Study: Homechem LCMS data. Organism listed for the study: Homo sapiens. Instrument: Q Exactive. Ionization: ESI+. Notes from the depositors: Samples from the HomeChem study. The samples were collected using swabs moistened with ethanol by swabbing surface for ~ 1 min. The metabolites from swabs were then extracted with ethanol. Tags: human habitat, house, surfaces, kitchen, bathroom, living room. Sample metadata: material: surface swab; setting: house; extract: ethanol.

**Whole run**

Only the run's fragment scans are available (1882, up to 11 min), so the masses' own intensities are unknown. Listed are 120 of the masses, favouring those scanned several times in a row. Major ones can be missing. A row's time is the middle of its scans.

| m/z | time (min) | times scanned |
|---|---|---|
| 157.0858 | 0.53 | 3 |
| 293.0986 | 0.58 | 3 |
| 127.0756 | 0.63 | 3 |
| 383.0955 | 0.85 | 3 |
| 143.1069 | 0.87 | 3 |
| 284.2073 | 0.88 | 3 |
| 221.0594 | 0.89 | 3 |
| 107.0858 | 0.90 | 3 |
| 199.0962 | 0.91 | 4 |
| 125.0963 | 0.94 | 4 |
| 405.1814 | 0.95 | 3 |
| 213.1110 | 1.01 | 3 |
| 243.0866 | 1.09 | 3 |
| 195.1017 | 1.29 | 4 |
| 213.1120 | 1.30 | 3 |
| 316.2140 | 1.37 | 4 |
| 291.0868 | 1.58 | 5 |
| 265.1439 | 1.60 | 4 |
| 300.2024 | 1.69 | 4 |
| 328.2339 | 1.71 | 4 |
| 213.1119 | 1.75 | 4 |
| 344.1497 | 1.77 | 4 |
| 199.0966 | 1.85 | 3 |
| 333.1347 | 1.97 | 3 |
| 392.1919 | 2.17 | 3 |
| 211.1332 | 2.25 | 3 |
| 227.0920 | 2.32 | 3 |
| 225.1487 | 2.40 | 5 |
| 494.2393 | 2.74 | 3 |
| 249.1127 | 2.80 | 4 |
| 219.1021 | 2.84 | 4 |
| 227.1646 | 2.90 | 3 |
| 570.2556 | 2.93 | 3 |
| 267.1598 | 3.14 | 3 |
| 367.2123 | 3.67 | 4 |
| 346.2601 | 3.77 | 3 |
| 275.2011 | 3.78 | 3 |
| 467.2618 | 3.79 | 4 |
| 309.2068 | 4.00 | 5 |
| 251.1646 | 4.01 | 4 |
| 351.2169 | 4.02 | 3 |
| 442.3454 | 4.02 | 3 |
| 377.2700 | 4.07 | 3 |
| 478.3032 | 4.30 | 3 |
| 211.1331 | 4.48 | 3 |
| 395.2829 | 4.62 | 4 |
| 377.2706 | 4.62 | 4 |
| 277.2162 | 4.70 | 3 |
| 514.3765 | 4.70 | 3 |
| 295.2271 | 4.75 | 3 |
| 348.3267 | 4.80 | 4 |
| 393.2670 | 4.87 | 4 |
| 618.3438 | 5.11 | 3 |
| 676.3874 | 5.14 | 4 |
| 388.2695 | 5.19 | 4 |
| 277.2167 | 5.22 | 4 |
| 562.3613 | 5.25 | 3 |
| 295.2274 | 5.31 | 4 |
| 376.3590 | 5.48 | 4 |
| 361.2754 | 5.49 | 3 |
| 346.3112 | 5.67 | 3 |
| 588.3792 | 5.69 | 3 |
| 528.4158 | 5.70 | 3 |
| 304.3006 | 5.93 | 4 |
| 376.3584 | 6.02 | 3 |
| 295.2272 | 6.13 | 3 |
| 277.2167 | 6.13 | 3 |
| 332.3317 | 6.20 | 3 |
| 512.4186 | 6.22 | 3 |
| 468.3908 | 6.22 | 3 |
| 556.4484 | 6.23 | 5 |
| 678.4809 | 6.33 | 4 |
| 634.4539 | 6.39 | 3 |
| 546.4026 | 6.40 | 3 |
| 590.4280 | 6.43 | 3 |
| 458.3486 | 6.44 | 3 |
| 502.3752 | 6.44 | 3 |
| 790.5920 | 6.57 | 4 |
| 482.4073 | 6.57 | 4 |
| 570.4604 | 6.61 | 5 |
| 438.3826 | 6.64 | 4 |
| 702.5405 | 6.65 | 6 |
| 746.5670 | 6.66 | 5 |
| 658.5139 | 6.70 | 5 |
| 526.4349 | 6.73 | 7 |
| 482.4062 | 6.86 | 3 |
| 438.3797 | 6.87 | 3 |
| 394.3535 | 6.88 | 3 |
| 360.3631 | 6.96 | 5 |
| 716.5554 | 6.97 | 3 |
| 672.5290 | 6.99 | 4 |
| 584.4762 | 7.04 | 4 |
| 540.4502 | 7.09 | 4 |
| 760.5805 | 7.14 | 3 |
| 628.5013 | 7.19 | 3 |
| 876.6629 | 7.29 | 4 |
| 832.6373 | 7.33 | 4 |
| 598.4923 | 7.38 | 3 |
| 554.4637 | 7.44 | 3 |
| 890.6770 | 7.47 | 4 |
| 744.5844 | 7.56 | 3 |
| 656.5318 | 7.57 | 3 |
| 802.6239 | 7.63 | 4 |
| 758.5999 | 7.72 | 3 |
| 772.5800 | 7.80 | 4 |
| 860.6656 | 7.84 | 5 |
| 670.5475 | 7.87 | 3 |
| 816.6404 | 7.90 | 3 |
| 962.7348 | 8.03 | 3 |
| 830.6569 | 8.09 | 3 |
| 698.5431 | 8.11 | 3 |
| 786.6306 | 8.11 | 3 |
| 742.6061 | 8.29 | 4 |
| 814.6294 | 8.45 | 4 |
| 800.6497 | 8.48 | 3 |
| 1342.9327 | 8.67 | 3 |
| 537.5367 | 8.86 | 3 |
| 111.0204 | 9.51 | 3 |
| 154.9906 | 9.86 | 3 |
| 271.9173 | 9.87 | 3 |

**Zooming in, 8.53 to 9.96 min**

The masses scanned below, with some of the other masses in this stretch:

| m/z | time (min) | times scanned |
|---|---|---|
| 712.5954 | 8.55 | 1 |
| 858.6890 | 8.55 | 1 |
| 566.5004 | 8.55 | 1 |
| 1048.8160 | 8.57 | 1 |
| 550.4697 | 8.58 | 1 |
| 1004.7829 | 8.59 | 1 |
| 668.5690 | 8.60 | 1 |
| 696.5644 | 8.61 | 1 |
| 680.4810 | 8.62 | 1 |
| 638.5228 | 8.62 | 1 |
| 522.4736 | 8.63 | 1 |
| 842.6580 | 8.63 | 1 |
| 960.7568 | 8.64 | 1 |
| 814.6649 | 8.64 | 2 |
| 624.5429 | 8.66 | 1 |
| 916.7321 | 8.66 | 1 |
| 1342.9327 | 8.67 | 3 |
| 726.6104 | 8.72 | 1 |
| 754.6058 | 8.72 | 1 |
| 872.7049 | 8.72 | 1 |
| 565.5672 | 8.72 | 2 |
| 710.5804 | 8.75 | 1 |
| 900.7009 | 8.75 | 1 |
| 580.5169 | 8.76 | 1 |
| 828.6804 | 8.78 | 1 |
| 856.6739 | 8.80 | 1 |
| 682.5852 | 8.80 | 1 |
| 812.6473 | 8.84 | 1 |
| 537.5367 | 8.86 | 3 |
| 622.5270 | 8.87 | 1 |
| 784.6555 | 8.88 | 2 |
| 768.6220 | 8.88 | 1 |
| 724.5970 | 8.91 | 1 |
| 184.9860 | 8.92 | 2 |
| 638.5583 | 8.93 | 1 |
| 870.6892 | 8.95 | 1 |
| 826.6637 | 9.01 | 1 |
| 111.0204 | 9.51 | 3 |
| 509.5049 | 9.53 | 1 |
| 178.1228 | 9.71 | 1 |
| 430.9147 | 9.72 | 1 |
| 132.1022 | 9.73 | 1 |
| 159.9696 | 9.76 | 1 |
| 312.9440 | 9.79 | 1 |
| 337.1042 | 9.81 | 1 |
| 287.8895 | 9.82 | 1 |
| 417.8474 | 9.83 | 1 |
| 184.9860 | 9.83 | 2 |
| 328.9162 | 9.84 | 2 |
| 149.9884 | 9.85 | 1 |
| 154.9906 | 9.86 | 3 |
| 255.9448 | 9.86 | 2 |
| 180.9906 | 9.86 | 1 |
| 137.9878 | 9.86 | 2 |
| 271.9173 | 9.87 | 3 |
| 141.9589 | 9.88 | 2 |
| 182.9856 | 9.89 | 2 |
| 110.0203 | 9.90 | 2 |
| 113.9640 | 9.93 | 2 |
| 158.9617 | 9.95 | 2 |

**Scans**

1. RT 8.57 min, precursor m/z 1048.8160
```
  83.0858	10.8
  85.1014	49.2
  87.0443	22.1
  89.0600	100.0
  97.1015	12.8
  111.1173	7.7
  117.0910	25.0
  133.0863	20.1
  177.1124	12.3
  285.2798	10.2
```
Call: Low-mass fragments fit 133.0863 C6H13O3+, 117.0910 C6H13O2+, 111.1173 C8H15+, 97.1015 C7H13+, 89.0600 C4H9O2+, 87.0443 C4H7O2+, 85.1014 C6H13+, 83.0858 C6H11+.

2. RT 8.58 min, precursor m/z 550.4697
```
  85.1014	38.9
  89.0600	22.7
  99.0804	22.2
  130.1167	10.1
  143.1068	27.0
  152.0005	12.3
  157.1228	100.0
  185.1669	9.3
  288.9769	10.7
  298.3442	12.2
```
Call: Ranked ion formulas (unconfirmed): C30H64NO7+ 0.59. Under C30H64NO7+: assigned ions: 157.1228 C9H17O2+, 143.1068 C8H15O2+, 99.0804 C6H11O+, 85.1014 C6H13+.

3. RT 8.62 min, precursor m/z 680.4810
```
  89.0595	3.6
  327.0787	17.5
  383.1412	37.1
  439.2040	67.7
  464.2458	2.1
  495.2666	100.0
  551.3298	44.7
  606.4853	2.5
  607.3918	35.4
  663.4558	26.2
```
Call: Likely Tris(2,4-di-tert-butylphenyl)phosphate, CC(C)(C)c1ccc(OP(=O)(Oc2ccc(C(C)(C)C)cc2C(C)(C)C)Oc2ccc(C(C)(C)C)cc2C(C)(C)C)c(C(C)(C)C)c1 (C42H63O4P, [M+NH4]+). Likely class: Organic phosphoric acids and derivatives.
Possible structures for C42H63O4P [M+NH4]+ (probability): 84% Tris(2,4-di-tert-butylphenyl)phosphate, CC(C)(C)c1ccc(OP(=O)(Oc2ccc(C(C)(C)C)cc2C(C)(C)C)Oc2ccc(C(C)(C)C)cc2C(C)(C)C)c(C(C)(C)C)c1; 16% not listed
Peak formulas, by exact mass: 327.0787 C18H16O4P+; 383.1412 C22H24O4P+; 439.2040 C26H32O4P+; 495.2666 C30H40O4P+; 551.3298 C34H48O4P+; 607.3918 C38H56O4P+ (loss of C4H11N); 663.4558 C42H64O4P+ (loss of NH3)

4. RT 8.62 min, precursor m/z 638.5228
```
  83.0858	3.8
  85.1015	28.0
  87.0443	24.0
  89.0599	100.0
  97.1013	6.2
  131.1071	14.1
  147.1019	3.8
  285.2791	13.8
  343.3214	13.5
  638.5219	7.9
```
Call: Low-mass fragments fit 131.1071 C7H15O2+, 97.1013 C7H13+, 89.0599 C4H9O2+, 87.0443 C4H7O2+, 85.1015 C6H13+. Ranked ion formulas (unconfirmed): C34H72NO9+ 0.40.

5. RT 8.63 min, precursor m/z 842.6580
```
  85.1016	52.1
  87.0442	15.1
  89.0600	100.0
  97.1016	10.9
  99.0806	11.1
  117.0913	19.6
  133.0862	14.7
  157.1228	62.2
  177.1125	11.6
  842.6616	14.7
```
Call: Best ion formula, uncertain: C44H92NO13+.
Peak formulas, by exact mass: 85.1016 C6H13+; 87.0442 C4H7O2+; 97.1016 C7H13+; 99.0806 C6H11O+; 117.0913 C6H13O2+; 157.1228 C9H17O2+; 842.6616 C44H92NO13+ (precursor)

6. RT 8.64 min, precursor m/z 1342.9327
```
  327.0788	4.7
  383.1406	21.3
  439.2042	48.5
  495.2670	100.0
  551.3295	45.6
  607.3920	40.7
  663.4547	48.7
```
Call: Comes out with scan 3, and together they fit one molecule, C42H63O4P, as [M+NH4]+ there and [2M+NH4]+ here. [2M+NH4]+ of C42H63O4P; best candidate, uncertain: Tris(2,4-di-tert-butylphenyl)phosphate, CC(C)(C)c1ccc(OP(=O)(Oc2ccc(C(C)(C)C)cc2C(C)(C)C)Oc2ccc(C(C)(C)C)cc2C(C)(C)C)c(C(C)(C)C)c1. Another ion of the same compound would help confirm this.
Peak formulas, by exact mass: 327.0788 C18H16O4P+; 439.2042 C26H32O4P+

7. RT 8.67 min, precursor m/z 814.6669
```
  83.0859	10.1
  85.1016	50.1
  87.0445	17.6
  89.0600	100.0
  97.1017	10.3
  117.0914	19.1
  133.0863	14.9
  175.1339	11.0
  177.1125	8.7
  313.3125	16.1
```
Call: Best ion formula, uncertain: C43H92NO12+. A better scan would help confirm this.
Peak formulas, by exact mass: 83.0859 C6H11+; 85.1016 C6H13+; 87.0445 C4H7O2+; 97.1017 C7H13+; 117.0914 C6H13O2+; 175.1339 C9H19O3+

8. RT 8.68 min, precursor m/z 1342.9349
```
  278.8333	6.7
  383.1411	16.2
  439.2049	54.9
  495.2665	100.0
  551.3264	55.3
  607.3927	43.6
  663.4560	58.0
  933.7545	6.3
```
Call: Elutes with scan 3, and the two masses fit one molecule, C42H63O4P, as [M+NH4]+ there and [2M+NH4]+ here. [2M+NH4]+ of C42H63O4P; best candidate, uncertain: Tris(2,4-di-tert-butylphenyl)phosphate, CC(C)(C)c1ccc(OP(=O)(Oc2ccc(C(C)(C)C)cc2C(C)(C)C)Oc2ccc(C(C)(C)C)cc2C(C)(C)C)c(C(C)(C)C)c1. Another ion of the same compound would help confirm this.
Peak formulas, by exact mass: 383.1411 C22H24O4P+

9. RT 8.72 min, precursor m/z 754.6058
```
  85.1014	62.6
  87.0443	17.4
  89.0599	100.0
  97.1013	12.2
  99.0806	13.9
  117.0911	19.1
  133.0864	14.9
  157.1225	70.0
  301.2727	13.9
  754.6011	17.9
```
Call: Best ion formula, uncertain: C40H84NO11+.
Peak formulas, by exact mass: 85.1014 C6H13+; 87.0443 C4H7O2+; 97.1013 C7H13+; 99.0806 C6H11O+; 117.0911 C6H13O2+; 157.1225 C9H17O2+; 754.6011 C40H84NO11+ (precursor)

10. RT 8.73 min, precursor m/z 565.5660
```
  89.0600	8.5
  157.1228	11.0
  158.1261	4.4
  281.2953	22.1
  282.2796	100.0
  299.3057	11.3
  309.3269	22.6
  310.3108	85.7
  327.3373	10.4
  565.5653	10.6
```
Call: Likely N-[2-(hexadecanoylamino)ethyl]octadecanamide, CCCCCCCCCCCCCCCCCC(=O)NCCNC(=O)CCCCCCCCCCCCCCC or a close isomer (C36H72N2O2, [M+H]+). Likely class: Fatty Acyls.
Peak formulas, by exact mass: 157.1228 C9H17O2+; 281.2953 C18H37N2+; 282.2796 C18H36NO+; 299.3057 C18H39N2O+; 309.3269 C20H41N2+; 310.3108 C20H40NO+; 327.3373 C20H43N2O+; 565.5653 C36H73N2O2+ (precursor)

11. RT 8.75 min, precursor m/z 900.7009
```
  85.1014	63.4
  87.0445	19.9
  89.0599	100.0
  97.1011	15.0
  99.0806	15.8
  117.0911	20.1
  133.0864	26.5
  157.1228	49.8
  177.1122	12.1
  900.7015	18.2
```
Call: Low-mass fragments fit 157.1228 C9H17O2+, 133.0864 C6H13O3+, 117.0911 C6H13O2+, 99.0806 C6H11O+, 97.1011 C7H13+, 89.0599 C4H9O2+, 87.0445 C4H7O2+, 85.1014 C6H13+.

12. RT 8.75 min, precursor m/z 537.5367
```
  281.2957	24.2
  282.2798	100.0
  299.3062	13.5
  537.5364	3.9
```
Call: Likely N-[2-(hexadecanoylamino)ethyl]hexadecanamide, CCCCCCCCCCCCCCCC(=O)NCCNC(=O)CCCCCCCCCCCCCCC or a close isomer (C34H68N2O2, [M+H]+). Likely class: Fatty Acyls.
Peak formulas, by exact mass: 281.2957 C18H37N2+; 282.2798 C18H36NO+; 299.3062 C18H39N2O+; 537.5364 C34H69N2O2+ (precursor)

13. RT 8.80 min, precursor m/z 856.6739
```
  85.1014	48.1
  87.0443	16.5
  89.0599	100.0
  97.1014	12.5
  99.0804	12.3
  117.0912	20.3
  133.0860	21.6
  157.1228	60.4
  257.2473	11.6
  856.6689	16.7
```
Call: Best ion formula, uncertain: C45H94NO13+.
Peak formulas, by exact mass: 85.1014 C6H13+; 87.0443 C4H7O2+; 97.1014 C7H13+; 99.0804 C6H11O+; 117.0912 C6H13O2+; 157.1228 C9H17O2+; 257.2473 C16H33O2+; 856.6689 C45H94NO13+ (precursor)

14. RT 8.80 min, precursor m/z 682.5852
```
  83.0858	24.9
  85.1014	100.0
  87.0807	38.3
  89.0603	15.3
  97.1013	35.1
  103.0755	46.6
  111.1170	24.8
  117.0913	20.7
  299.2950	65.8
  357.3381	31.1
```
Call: Best ion formula, uncertain: C37H80NO9+.
Peak formulas, by exact mass: 83.0858 C6H11+; 85.1014 C6H13+; 87.0807 C5H11O+; 97.1013 C7H13+; 103.0755 C5H11O2+; 111.1170 C8H15+; 117.0913 C6H13O2+; 299.2950 C19H39O2+; 357.3381 C22H45O3+

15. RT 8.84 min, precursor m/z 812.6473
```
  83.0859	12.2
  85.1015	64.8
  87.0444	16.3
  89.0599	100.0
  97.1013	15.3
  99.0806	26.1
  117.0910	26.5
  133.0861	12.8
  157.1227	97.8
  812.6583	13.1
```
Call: [M+NH4]+ of C43H86O12; a weak lead is CCCCCCCCCCCCCCCCCC(=O)OCCOCCOCCOCCOCCOCCOCCOCCOCCOCCOCCCCC or something close to it.
Peak formulas, by exact mass: 83.0859 C6H11+; 85.1015 C6H13+; 87.0444 C4H7O2+; 97.1013 C7H13+; 99.0806 C6H11O+; 117.0910 C6H13O2+; 157.1227 C9H17O2+

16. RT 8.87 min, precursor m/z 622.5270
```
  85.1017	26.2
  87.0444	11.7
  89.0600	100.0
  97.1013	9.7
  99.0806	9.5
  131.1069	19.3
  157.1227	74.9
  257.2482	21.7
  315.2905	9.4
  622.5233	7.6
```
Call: Best ion formula, uncertain: C34H72NO8+.
Peak formulas, by exact mass: 85.1017 C6H13+; 87.0444 C4H7O2+; 97.1013 C7H13+; 99.0806 C6H11O+; 131.1069 C7H15O2+; 157.1227 C9H17O2+; 257.2482 C16H33O2+; 315.2905 C19H39O3+; 622.5233 C34H72NO8+ (precursor)

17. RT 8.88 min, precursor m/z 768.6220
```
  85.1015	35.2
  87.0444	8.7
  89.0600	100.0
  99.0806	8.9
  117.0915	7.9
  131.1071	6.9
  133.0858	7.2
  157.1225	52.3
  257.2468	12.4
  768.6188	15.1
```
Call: Low-mass fragments fit 157.1225 C9H17O2+, 131.1071 C7H15O2+, 117.0915 C6H13O2+, 99.0806 C6H11O+, 89.0600 C4H9O2+, 87.0444 C4H7O2+, 85.1015 C6H13+.

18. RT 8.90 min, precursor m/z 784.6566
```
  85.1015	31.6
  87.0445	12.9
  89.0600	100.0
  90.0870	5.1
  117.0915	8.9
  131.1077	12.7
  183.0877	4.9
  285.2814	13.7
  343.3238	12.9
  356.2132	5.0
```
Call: Low-mass fragments fit 117.0915 C6H13O2+, 89.0600 C4H9O2+, 87.0445 C4H7O2+, 85.1015 C6H13+.

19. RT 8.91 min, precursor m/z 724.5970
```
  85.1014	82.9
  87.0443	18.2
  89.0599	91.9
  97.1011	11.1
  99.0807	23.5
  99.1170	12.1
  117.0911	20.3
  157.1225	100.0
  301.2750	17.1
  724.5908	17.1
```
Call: Low-mass fragments fit 157.1225 C9H17O2+, 117.0911 C6H13O2+, 99.1170 C7H15+, 99.0807 C6H11O+, 97.1011 C7H13+, 89.0599 C4H9O2+, 87.0443 C4H7O2+, 85.1014 C6H13+.

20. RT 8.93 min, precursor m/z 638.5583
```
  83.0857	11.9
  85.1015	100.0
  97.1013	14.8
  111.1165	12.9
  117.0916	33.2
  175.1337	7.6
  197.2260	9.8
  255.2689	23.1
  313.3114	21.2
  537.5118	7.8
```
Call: Likely formula C35H72O8 ([M+NH4]+, ion C35H76NO8+).
Possible structures for C35H72O8 [M+NH4]+ (probability): 18% CCCCCCCCCCCCCCOCC(C)OCC(C)OCC(C)OCC(C)OCC(C)OCC(C)OCC(C)O (in silico); 82% not listed
Peak formulas, by exact mass: 83.0857 C6H11+; 85.1015 C6H13+; 97.1013 C7H13+; 111.1165 C8H15+; 117.0916 C6H13O2+; 175.1337 C9H19O3+; 197.2260 C14H29+; 255.2689 C17H35O+; 313.3114 C20H41O2+

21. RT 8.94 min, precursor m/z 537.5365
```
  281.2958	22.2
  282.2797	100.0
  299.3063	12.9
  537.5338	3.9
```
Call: Likely N-[2-(hexadecanoylamino)ethyl]hexadecanamide, CCCCCCCCCCCCCCCC(=O)NCCNC(=O)CCCCCCCCCCCCCCC or a close isomer (C34H68N2O2, [M+H]+). Likely class: Fatty Acyls.
Peak formulas, by exact mass: 281.2958 C18H37N2+; 282.2797 C18H36NO+; 299.3063 C18H39N2O+; 537.5338 C34H69N2O2+ (precursor)

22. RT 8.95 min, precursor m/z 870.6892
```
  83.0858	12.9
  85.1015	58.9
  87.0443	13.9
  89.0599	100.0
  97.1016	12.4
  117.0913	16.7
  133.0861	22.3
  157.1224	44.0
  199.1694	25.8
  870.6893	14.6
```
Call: Low-mass fragments fit 157.1224 C9H17O2+, 133.0861 C6H13O3+, 117.0913 C6H13O2+, 97.1016 C7H13+, 89.0599 C4H9O2+, 87.0443 C4H7O2+, 85.1015 C6H13+, 83.0858 C6H11+.

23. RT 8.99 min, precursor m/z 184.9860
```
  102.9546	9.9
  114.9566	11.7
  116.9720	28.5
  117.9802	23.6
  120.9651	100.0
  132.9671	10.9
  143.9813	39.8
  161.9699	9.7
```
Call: Likely inorganic or metal-containing ion.

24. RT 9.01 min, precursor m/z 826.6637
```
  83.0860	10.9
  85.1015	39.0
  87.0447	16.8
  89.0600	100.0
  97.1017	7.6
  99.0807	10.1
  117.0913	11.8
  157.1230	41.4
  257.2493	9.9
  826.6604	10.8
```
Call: Low-mass fragments fit 157.1230 C9H17O2+, 117.0913 C6H13O2+, 99.0807 C6H11O+, 97.1017 C7H13+, 89.0600 C4H9O2+, 87.0447 C4H7O2+, 85.1015 C6H13+, 83.0860 C6H11+.

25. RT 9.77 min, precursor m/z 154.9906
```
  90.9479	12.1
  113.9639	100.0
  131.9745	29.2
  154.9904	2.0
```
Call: Likely inorganic or metal-containing ion.

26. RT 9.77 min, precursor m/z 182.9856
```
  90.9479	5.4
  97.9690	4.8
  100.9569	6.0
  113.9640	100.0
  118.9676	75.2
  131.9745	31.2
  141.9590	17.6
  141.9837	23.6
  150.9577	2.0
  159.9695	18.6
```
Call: Probably not a sample metabolite as such: iron adduct ion, FeC5H7N2O2+.

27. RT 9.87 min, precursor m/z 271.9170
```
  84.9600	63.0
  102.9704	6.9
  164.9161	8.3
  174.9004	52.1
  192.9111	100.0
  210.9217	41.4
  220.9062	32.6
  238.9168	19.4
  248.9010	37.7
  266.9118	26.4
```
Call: Likely inorganic or metal-containing ion.

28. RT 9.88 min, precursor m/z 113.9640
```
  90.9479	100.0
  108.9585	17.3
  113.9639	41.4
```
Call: Likely inorganic or metal-containing ion. A better scan would help confirm this.

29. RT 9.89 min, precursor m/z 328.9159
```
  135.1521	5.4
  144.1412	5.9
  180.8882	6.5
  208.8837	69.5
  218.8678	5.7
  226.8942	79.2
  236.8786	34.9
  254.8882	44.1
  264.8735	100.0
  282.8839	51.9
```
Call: Likely inorganic or metal-containing ion.

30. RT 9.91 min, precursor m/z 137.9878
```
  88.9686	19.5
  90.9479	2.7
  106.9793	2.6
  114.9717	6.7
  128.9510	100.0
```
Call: Likely inorganic or metal-containing ion.

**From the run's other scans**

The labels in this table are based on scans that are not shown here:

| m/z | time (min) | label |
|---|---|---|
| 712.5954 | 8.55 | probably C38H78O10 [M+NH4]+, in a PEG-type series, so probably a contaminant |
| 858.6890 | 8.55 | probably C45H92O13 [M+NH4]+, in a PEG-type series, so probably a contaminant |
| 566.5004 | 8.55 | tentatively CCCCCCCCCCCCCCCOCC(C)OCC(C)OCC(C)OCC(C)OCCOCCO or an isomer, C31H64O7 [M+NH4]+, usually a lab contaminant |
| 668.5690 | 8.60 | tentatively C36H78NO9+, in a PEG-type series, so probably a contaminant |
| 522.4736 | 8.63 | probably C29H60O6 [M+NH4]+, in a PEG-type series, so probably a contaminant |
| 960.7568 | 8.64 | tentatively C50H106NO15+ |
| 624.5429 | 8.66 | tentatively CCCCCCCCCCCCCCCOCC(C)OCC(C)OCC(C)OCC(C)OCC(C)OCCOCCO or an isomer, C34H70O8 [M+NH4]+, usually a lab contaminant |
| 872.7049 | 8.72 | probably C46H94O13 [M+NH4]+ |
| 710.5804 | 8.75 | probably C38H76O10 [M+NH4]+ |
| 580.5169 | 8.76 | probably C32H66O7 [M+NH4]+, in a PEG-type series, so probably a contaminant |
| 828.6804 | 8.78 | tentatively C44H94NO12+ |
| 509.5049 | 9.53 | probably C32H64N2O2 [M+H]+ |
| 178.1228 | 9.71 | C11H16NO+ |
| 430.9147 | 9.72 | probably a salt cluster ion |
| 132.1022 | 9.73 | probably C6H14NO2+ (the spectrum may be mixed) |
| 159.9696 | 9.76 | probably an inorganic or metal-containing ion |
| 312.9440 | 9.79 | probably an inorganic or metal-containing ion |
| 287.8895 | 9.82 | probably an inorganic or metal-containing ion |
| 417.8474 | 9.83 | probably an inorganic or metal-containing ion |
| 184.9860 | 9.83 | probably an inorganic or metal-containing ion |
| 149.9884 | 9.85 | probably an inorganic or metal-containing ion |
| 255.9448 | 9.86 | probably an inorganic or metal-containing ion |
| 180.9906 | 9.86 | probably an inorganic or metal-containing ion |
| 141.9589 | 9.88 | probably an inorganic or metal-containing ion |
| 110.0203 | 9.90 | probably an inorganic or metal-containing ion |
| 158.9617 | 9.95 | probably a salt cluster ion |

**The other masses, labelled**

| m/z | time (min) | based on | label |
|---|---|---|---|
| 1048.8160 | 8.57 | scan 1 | unassigned |
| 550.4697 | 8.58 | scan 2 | unassigned |
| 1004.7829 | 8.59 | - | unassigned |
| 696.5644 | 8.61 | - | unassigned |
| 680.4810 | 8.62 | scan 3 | likely Tris(2,4-di-tert-butylphenyl)phosphate, C42H63O4P [M+NH4]+, usually a lab contaminant |
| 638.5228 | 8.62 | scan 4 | unassigned |
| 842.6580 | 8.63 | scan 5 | tentatively C44H92NO13+ |
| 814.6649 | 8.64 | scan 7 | tentatively C43H92NO12+, in a PEG-type series, so probably a contaminant |
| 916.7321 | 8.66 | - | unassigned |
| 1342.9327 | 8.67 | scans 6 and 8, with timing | probably [2M+NH4]+ of the molecule that gives 680.4810 (likely Tris(2,4-di-tert-butylphenyl)phosphate), usually a lab contaminant |
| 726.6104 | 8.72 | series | probably a PEG-type polymer or detergent, in a series with steps of C2H4O |
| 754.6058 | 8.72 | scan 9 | tentatively C40H84NO11+ |
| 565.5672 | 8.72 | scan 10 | likely N-[2-(hexadecanoylamino)ethyl]octadecanamide or an isomer, C36H72N2O2 [M+H]+, usually a lab contaminant |
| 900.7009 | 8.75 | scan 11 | unassigned |
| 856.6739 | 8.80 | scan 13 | tentatively C45H94NO13+ |
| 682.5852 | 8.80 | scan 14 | tentatively C37H80NO9+, in a PEG-type series, so probably a contaminant |
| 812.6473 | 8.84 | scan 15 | tentatively CCCCCCCCCCCCCCCCCC(=O)OCCOCCOCCOCCOCCOCCOCCOCCOCCOCCOCCCCC or an isomer, C43H86O12 [M+NH4]+, usually a lab contaminant |
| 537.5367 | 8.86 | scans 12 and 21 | likely N-[2-(hexadecanoylamino)ethyl]hexadecanamide or an isomer, C34H68N2O2 [M+H]+, usually a lab contaminant |
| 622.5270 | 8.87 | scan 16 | tentatively C34H72NO8+ |
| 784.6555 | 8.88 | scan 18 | unassigned |
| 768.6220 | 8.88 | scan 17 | unassigned |
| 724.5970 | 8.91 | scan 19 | unassigned |
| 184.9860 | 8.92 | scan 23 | probably an inorganic or metal-containing ion |
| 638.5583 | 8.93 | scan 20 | probably C35H72O8 [M+NH4]+, in a PEG-type series, so probably a contaminant |
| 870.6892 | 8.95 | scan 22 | unassigned |
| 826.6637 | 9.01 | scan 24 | unassigned |
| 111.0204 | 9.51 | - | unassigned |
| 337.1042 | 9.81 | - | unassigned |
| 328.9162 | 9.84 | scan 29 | probably an inorganic or metal-containing ion |
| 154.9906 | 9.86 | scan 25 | probably an inorganic or metal-containing ion |
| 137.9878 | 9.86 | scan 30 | probably an inorganic or metal-containing ion |
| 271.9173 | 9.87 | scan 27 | probably an inorganic or metal-containing ion |
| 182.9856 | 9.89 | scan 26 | probably an iron adduct ion |
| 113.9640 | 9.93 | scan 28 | probably an inorganic or metal-containing ion |

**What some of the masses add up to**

- At 8.62 min, 2 masses probably come from one molecule, likely Tris(2,4-di-tert-butylphenyl)phosphate (C42H63O4P), usually a lab contaminant: 680.4810 [M+NH4]+ and 1342.9327 [2M+NH4]+.